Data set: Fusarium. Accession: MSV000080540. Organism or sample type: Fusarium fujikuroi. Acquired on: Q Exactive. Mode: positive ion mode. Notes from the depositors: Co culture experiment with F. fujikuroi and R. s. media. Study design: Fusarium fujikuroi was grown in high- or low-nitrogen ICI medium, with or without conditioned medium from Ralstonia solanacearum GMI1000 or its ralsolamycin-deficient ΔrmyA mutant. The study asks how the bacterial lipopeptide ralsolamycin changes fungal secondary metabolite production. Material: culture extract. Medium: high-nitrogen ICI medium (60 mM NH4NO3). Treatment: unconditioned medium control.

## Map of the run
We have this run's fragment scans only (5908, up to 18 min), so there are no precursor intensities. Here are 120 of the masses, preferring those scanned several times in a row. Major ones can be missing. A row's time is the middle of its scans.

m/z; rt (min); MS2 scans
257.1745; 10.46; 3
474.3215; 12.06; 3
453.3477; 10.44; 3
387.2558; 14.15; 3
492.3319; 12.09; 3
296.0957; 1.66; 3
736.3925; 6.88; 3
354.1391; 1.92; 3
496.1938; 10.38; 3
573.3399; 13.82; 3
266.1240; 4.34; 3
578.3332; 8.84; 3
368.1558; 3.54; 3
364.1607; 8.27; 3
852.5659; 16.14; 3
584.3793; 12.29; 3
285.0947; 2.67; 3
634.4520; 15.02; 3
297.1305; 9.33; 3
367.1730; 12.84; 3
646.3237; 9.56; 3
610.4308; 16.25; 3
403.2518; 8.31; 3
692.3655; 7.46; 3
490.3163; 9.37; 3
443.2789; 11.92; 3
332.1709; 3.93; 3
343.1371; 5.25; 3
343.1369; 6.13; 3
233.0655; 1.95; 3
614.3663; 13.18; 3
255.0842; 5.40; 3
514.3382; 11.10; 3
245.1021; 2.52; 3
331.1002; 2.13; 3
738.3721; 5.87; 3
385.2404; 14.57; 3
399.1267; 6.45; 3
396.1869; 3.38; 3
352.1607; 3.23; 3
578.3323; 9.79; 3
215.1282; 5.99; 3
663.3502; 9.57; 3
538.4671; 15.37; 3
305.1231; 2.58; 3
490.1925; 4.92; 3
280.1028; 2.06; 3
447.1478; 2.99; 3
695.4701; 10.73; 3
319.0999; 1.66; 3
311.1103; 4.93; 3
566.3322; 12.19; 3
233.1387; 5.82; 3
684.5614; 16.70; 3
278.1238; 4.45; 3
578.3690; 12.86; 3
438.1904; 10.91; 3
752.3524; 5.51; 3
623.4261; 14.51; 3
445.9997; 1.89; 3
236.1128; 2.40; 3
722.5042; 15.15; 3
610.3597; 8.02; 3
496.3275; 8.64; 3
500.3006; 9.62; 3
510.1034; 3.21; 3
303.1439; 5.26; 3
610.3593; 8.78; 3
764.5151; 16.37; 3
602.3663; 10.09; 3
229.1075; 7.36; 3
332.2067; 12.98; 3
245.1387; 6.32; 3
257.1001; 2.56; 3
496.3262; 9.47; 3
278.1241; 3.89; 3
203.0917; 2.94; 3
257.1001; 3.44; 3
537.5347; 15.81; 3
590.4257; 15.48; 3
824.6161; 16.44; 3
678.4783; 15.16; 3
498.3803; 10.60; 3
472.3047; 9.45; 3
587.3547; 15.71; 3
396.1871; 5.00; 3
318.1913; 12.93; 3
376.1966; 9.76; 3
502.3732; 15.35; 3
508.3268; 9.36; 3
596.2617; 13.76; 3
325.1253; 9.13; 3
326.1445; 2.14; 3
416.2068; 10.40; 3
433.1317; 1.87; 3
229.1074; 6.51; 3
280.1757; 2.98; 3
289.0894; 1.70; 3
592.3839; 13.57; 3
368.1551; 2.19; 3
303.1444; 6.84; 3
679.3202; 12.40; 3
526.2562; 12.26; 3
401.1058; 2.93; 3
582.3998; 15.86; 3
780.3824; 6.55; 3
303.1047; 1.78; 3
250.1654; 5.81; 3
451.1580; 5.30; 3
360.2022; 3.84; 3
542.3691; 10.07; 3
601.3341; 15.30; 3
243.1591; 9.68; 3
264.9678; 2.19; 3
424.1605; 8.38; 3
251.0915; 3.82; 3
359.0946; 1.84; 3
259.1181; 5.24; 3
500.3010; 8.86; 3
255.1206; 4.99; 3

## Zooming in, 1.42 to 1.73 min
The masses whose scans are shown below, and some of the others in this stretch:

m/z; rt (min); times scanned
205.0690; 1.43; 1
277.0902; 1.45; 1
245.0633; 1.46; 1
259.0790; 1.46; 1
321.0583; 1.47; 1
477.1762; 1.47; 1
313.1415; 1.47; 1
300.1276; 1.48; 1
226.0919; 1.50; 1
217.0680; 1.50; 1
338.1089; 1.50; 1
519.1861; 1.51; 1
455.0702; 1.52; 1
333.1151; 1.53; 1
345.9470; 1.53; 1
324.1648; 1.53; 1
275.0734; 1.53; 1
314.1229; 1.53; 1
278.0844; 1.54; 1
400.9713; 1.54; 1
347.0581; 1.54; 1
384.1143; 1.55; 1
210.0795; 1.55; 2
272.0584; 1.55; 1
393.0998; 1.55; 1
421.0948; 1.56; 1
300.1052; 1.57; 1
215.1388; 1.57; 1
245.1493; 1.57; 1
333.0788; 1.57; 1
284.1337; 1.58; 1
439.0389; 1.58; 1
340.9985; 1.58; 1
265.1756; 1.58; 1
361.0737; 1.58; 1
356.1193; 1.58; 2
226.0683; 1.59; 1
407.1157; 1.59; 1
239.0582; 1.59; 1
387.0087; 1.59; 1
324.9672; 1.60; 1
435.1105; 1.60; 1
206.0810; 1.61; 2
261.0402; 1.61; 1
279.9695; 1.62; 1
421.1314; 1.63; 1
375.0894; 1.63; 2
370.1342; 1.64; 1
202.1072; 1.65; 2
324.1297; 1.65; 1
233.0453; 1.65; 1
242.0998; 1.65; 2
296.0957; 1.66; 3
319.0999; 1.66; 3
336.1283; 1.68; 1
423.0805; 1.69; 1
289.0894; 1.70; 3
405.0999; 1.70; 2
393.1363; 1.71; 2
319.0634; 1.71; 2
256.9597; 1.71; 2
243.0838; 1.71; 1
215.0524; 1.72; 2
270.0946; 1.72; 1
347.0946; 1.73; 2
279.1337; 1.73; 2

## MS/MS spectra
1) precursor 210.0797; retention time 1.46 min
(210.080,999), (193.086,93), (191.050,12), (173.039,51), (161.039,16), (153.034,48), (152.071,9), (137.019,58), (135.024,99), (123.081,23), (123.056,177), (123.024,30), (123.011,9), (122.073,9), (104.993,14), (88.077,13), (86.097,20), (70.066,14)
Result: Ion formula probably C7H16NO4S+. A better scan would help confirm this.

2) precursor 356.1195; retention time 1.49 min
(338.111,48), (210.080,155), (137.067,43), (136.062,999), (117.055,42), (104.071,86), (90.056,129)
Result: Ion C13H18N5O7+, likely [M+H]+ of C13H17N5O7; structure open. A better scan would help confirm this.
Annotated peaks:
90.056: C3H8NO2+
104.071: C4H10NO2+
117.055: C5H9O3+
136.062: C5H6N5+
338.111: C13H16N5O6+ loss of H2O

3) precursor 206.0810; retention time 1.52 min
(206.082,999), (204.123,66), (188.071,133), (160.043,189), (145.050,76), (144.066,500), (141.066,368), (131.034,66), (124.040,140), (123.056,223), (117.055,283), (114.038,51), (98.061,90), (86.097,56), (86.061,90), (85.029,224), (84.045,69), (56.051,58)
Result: Ion C11H12NO3+, likely [M+H]+ of C11H11NO3; structure open.

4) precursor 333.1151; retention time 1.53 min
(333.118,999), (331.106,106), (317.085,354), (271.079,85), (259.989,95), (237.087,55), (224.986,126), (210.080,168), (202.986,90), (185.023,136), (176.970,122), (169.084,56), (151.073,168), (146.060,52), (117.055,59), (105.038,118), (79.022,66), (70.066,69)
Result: Likely metal adduct ion.

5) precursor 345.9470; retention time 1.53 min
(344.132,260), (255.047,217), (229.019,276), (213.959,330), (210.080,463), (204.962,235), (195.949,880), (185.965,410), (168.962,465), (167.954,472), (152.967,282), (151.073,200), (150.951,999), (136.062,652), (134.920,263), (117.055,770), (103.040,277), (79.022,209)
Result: Small ions: 117.055 C5H9O3+, 103.040 C4H7O3+.

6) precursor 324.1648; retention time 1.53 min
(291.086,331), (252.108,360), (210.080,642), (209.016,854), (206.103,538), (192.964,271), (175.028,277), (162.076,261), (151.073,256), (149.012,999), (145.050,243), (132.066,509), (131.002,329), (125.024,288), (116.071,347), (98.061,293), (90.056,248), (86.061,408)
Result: Small ions: 132.066 C5H10NO3+, 116.071 C5H10NO2+, 98.061 C5H8NO+, 90.056 C3H8NO2+, 86.061 C4H8NO+.

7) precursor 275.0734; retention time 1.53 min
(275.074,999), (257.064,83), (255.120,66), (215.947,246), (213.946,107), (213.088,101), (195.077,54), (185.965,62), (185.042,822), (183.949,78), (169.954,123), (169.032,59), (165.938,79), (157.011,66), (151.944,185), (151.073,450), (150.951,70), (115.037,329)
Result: Ion C9H16NaO8+, likely [M+Na]+ of C9H16O8; structure open.
Annotated peaks:
115.037: C3H8NaO3+ loss of C6H8O5
151.073: C7H12NaO2+ loss of C2H4O6
157.011: C4H6NaO5+ loss of C5H10O3
185.042: C6H10NaO5+ loss of C3H6O3
257.064: C9H14NaO7+ loss of H2O
275.074: C9H16NaO8+ precursor

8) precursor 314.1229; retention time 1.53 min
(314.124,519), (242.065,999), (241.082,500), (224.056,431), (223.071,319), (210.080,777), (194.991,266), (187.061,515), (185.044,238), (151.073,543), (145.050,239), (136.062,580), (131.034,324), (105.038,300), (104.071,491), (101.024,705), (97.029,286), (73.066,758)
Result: Ion formula probably C14H20NO7+. This spectrum alone may not be enough to confirm it.
Annotated peaks:
73.066: C4H9O+
97.029: C5H5O2+
101.024: C4H5O3+
104.071: C4H10NO2+
131.034: C5H7O4+ loss of C9H13NO3
145.050: C6H9O4+ loss of C8H11NO3
185.044: C8H9O5+ loss of C6H11NO2
187.061: C8H11O5+ loss of C6H9NO2
224.056: C10H10NO5+ loss of C4H10O2
242.065: C10H12NO6+ loss of C4H8O
314.124: C14H20NO7+ precursor

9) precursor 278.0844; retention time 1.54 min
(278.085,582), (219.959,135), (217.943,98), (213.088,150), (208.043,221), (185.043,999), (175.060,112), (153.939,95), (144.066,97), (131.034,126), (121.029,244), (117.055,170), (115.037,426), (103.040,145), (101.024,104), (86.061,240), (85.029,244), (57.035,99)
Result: Small ions: 117.055 C5H9O3+, 103.040 C4H7O3+, 101.024 C4H5O3+, 86.061 C4H8NO+, 85.029 C4H5O2+, 57.035 C3H5O+. Tentative formulas, best first: C8H17NNaO8+ 0.18.

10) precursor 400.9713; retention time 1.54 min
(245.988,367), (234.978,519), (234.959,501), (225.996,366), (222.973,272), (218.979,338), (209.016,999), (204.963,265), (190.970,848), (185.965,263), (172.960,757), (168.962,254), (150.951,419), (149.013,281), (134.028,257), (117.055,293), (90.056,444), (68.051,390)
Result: Probably not a sample metabolite as such: iron adduct ion, FeC12H13N2O8S+.

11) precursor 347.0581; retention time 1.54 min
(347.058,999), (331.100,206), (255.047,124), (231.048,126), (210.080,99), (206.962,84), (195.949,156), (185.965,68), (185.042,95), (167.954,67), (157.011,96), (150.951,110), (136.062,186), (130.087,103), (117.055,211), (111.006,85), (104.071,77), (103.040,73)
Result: Ion formula probably C11H16NaO11+.
Annotated peaks:
103.040: C4H7O3+
111.006: C3H4NaO3+
117.055: C5H9O3+
157.011: C4H6NaO5+ loss of C7H10O6
185.042: C6H10NaO5+ loss of C5H6O6
231.048: C7H12NaO7+ loss of C4H4O4
255.047: C9H12NaO7+ loss of C2H4O4
347.058: C11H16NaO11+ precursor

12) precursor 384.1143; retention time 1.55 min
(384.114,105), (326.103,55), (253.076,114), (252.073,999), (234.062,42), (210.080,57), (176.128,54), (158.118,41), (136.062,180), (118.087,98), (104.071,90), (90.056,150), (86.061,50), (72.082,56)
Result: Likely S-N6-succinyladenosine, O=C(O)CC(Nc1ncnc2c1ncn2C1OC(CO)C(O)C1O)C(=O)O (C14H17N5O8, [M+H]+).
Chance of each structure for C14H17N5O8 [M+H]+:
0.82 S-N6-succinyladenosine, O=C(O)CC(Nc1ncnc2c1ncn2C1OC(CO)C(O)C1O)C(=O)O
0.18 something else
Annotated peaks:
72.082: C4H10N+
86.061: C4H8NO+
90.056: C3H8NO2+
104.071: C4H10NO2+
118.087: C5H12NO2+
136.062: C5H6N5+ protonated adenine
384.114: C14H18N5O8+ precursor

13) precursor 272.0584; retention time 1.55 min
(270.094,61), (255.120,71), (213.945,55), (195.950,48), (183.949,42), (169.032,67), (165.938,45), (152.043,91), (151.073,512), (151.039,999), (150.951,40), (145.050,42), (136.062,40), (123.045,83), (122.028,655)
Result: Ion C11H14NO5S+, likely [M+H]+ of C11H13NO5S; structure open.
Annotated peaks:
122.028: C3H8NO2S+ loss of C8H6O3
123.045: C7H7O2+ loss of C4H7NO3S
145.050: C6H9O4+ loss of C5H5NOS
151.039: C8H7O3+ loss of C3H7NO2S
169.032: C8H9O2S+ loss of C3H5NO3

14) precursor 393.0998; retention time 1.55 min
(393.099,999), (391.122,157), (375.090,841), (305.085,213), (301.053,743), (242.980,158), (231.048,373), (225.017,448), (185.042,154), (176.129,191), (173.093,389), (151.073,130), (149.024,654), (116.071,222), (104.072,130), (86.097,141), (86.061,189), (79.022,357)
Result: Precursor loses H2O to 375.090, C6H10O5 to 231.048. Small ions: 173.093 C7H13N2O3+, 116.071 C5H10NO2+, 104.072 C4H10NO2+, 86.097 C5H12N+, 86.061 C4H8NO+. Possible markers: 86.097 (leucine or isoleucine immonium). Tentative formulas, best first: C11H25N2O9S2+ 0.15.

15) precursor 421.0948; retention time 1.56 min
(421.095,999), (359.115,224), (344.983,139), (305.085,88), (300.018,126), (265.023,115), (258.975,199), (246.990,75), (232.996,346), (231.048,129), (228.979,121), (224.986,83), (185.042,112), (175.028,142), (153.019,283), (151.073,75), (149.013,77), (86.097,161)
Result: Small ions: 86.097 C5H12N+. Possible markers: 86.097 (leucine or isoleucine immonium).

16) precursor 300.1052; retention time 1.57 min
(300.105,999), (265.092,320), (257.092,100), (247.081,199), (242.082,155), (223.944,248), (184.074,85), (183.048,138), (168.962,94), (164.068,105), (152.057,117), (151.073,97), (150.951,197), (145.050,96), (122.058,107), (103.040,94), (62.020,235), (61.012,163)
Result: Small ions: 103.040 C4H7O3+.

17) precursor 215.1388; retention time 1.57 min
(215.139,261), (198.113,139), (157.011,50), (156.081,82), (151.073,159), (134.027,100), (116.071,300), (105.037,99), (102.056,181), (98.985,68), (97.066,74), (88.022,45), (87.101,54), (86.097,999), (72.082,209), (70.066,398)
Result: Composition C10H19N2O3+; not identified further.
Annotated peaks:
70.066: C4H8N+ loss of C6H11NO3
72.082: C4H10N+ loss of C6H9NO3
86.097: C5H12N+ loss of C5H7NO3
97.066: C6H9O+ loss of C4H10N2O2
102.056: C4H8NO2+ loss of C6H11NO
116.071: C5H10NO2+ loss of C5H9NO
198.113: C10H16NO3+ loss of NH3
215.139: C10H19N2O3+ precursor

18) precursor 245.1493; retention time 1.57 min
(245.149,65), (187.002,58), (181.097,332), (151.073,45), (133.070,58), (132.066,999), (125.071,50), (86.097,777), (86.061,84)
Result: [M+H]+ of C11H20N2O4; a weak lead is CC(C)CC(N)C(=O)N1CC(O)CC1C(=O)O or something close to it.
Annotated peaks:
86.061: C4H8NO+ loss of C7H13NO3
86.097: C5H12N+ loss of C6H9NO4
125.071: C6H9N2O+ loss of C5H12O3
132.066: C5H10NO3+ loss of C6H11NO
151.073: C4H11N2O4+ loss of C7H10
181.097: C9H13N2O2+
245.149: C11H21N2O4+ precursor

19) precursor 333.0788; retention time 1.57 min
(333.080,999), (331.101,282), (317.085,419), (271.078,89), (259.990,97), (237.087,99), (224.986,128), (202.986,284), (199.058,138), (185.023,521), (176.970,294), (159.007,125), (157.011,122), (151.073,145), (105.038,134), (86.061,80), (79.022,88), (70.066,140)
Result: Small ions: 86.061 C4H8NO+, 70.066 C4H8N+. Possible markers: 70.066 (proline immonium).

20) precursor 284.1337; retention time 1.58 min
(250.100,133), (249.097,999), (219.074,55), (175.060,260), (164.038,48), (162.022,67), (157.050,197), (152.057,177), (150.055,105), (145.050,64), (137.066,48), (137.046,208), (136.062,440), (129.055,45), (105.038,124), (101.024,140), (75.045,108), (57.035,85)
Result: Ion C10H22NO8+, likely [M+NH4]+ of C10H18O8; structure open.
Chance of each structure for C10H18O8 [M+NH4]+:
0.16 bis(2,3-dihydroxypropyl) butanedioate, O=C(CCC(=O)OCC(O)CO)OCC(O)CO
0.03 bis(1,3-dihydroxypropan-2-yl) butanedioate, O=C(CCC(=O)OC(CO)CO)OC(CO)CO
0.81 something else
Annotated peaks:
57.035: C3H5O+
75.045: C3H7O2+
101.024: C4H5O3+
129.055: C6H9O3+
145.050: C6H9O4+
150.055: C8H8NO2+
152.057: C4H10NO5+ loss of C6H12O3
157.050: C7H9O4+
175.060: C7H11O5+
249.097: C10H17O7+ loss of H2O + NH3

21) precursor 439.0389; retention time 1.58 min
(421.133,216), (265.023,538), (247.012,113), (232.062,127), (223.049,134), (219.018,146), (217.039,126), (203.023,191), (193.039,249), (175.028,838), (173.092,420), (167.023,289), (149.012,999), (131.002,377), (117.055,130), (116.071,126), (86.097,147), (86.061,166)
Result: Small ions: 173.092 C7H13N2O3+, 117.055 C5H9O3+, 116.071 C5H10NO2+, 86.097 C5H12N+, 86.061 C4H8NO+.

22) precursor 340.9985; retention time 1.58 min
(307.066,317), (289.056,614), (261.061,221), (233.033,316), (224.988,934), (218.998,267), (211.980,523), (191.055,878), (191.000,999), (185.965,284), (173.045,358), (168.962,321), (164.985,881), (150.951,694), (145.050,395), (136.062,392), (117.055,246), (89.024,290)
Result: Small ions: 117.055 C5H9O3+, 89.024 C3H5O3+.

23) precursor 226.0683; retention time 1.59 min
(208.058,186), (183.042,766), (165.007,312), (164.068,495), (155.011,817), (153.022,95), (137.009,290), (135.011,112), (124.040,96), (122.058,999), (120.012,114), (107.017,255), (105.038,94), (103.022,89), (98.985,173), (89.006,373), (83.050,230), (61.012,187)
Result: Composition C8H13NNaO5+; not identified further. Another ion of the same compound would help confirm this.
Annotated peaks:
83.050: C5H7O+ loss of C3H6NNaO4
122.058: C5H9NNaO+ loss of C3H4O4
124.040: C6H6NO2+
164.068: C7H11NNaO2+ loss of CH2O3
208.058: C8H11NNaO4+ loss of H2O

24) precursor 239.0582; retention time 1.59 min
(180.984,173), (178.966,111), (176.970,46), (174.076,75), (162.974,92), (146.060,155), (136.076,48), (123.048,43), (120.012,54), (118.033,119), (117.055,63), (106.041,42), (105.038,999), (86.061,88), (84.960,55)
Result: Small ions: 117.055 C5H9O3+, 86.061 C4H8NO+.

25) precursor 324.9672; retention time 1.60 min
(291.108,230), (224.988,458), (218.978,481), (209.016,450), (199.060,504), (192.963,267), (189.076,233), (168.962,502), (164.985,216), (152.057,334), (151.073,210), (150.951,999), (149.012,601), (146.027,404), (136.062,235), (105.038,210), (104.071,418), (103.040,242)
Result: Small ions: 104.071 C4H10NO2+, 103.040 C4H7O3+.

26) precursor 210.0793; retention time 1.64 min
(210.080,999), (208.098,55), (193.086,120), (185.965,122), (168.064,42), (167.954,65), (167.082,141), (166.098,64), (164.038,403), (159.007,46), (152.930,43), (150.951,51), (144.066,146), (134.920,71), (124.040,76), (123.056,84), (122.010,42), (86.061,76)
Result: Ion formula probably C7H16NO4S+.

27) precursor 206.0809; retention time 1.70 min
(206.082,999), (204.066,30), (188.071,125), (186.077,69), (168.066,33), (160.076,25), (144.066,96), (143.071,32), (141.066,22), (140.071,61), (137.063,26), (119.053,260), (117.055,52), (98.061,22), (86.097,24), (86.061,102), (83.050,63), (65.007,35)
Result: Ion formula probably C11H12NO3+.

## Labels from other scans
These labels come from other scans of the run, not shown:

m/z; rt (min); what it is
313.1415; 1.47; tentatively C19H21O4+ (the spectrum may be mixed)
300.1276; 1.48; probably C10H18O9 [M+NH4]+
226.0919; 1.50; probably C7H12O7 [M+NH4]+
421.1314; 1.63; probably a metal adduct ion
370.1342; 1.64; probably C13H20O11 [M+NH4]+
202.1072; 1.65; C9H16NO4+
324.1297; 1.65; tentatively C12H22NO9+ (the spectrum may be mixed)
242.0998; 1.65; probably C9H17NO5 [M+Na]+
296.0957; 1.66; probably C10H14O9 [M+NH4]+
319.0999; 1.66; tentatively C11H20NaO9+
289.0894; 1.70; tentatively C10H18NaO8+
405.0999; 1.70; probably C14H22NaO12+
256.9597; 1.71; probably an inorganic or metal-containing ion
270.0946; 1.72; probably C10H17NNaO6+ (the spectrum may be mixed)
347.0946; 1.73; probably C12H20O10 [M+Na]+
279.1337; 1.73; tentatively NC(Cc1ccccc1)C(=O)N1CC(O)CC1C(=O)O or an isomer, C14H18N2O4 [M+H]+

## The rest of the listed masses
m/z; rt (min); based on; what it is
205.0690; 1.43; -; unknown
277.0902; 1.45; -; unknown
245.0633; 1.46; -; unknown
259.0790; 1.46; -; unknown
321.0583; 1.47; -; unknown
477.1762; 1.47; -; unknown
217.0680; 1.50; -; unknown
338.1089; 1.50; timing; probably [M+H-H2O]+ of the molecule that gives 356.1193 (C13H17N5O7)
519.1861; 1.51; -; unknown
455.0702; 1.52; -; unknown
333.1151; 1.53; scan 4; probably a metal adduct ion
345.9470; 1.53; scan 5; unknown
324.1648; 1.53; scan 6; unknown
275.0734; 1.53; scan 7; probably C9H16O8 [M+Na]+
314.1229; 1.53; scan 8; tentatively C14H20NO7+
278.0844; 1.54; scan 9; unknown
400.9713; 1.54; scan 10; probably an iron adduct ion
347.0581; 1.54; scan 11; tentatively C11H16NaO11+
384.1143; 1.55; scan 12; likely S-N6-succinyladenosine, C14H17N5O8 [M+H]+
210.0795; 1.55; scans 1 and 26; tentatively C7H16NO4S+
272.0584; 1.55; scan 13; probably C11H13NO5S [M+H]+
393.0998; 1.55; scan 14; unknown
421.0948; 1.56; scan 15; unknown
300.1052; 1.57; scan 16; unknown
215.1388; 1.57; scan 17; C10H19N2O3+
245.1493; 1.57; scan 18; tentatively CC(C)CC(N)C(=O)N1CC(O)CC1C(=O)O or an isomer, C11H20N2O4 [M+H]+
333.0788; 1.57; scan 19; unknown
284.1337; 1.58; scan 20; probably C10H18O8 [M+NH4]+
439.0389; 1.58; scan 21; unknown
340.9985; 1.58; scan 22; unknown
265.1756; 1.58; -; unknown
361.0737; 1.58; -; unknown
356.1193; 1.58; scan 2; probably C13H17N5O7 [M+H]+
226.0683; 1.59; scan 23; probably C8H13NNaO5+
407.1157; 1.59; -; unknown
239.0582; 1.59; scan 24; unknown
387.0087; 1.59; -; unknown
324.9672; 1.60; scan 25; unknown
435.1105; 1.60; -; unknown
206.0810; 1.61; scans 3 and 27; probably C11H11NO3 [M+H]+
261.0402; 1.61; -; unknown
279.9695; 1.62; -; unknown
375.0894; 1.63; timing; probably [M+Na]+ of the molecule that gives 370.1342 (C13H20O11)
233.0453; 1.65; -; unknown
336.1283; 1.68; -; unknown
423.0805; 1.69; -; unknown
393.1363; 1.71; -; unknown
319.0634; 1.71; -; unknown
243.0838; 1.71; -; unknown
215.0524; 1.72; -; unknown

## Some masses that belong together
- At 1.58 min, 2 masses probably come from one molecule, C13H17N5O7: 356.1193 [M+H]+ and 338.1089 [M+H-H2O]+.
- At 1.64 min, 2 masses probably come from one molecule, C13H20O11: 370.1342 [M+NH4]+ and 375.0894 [M+Na]+.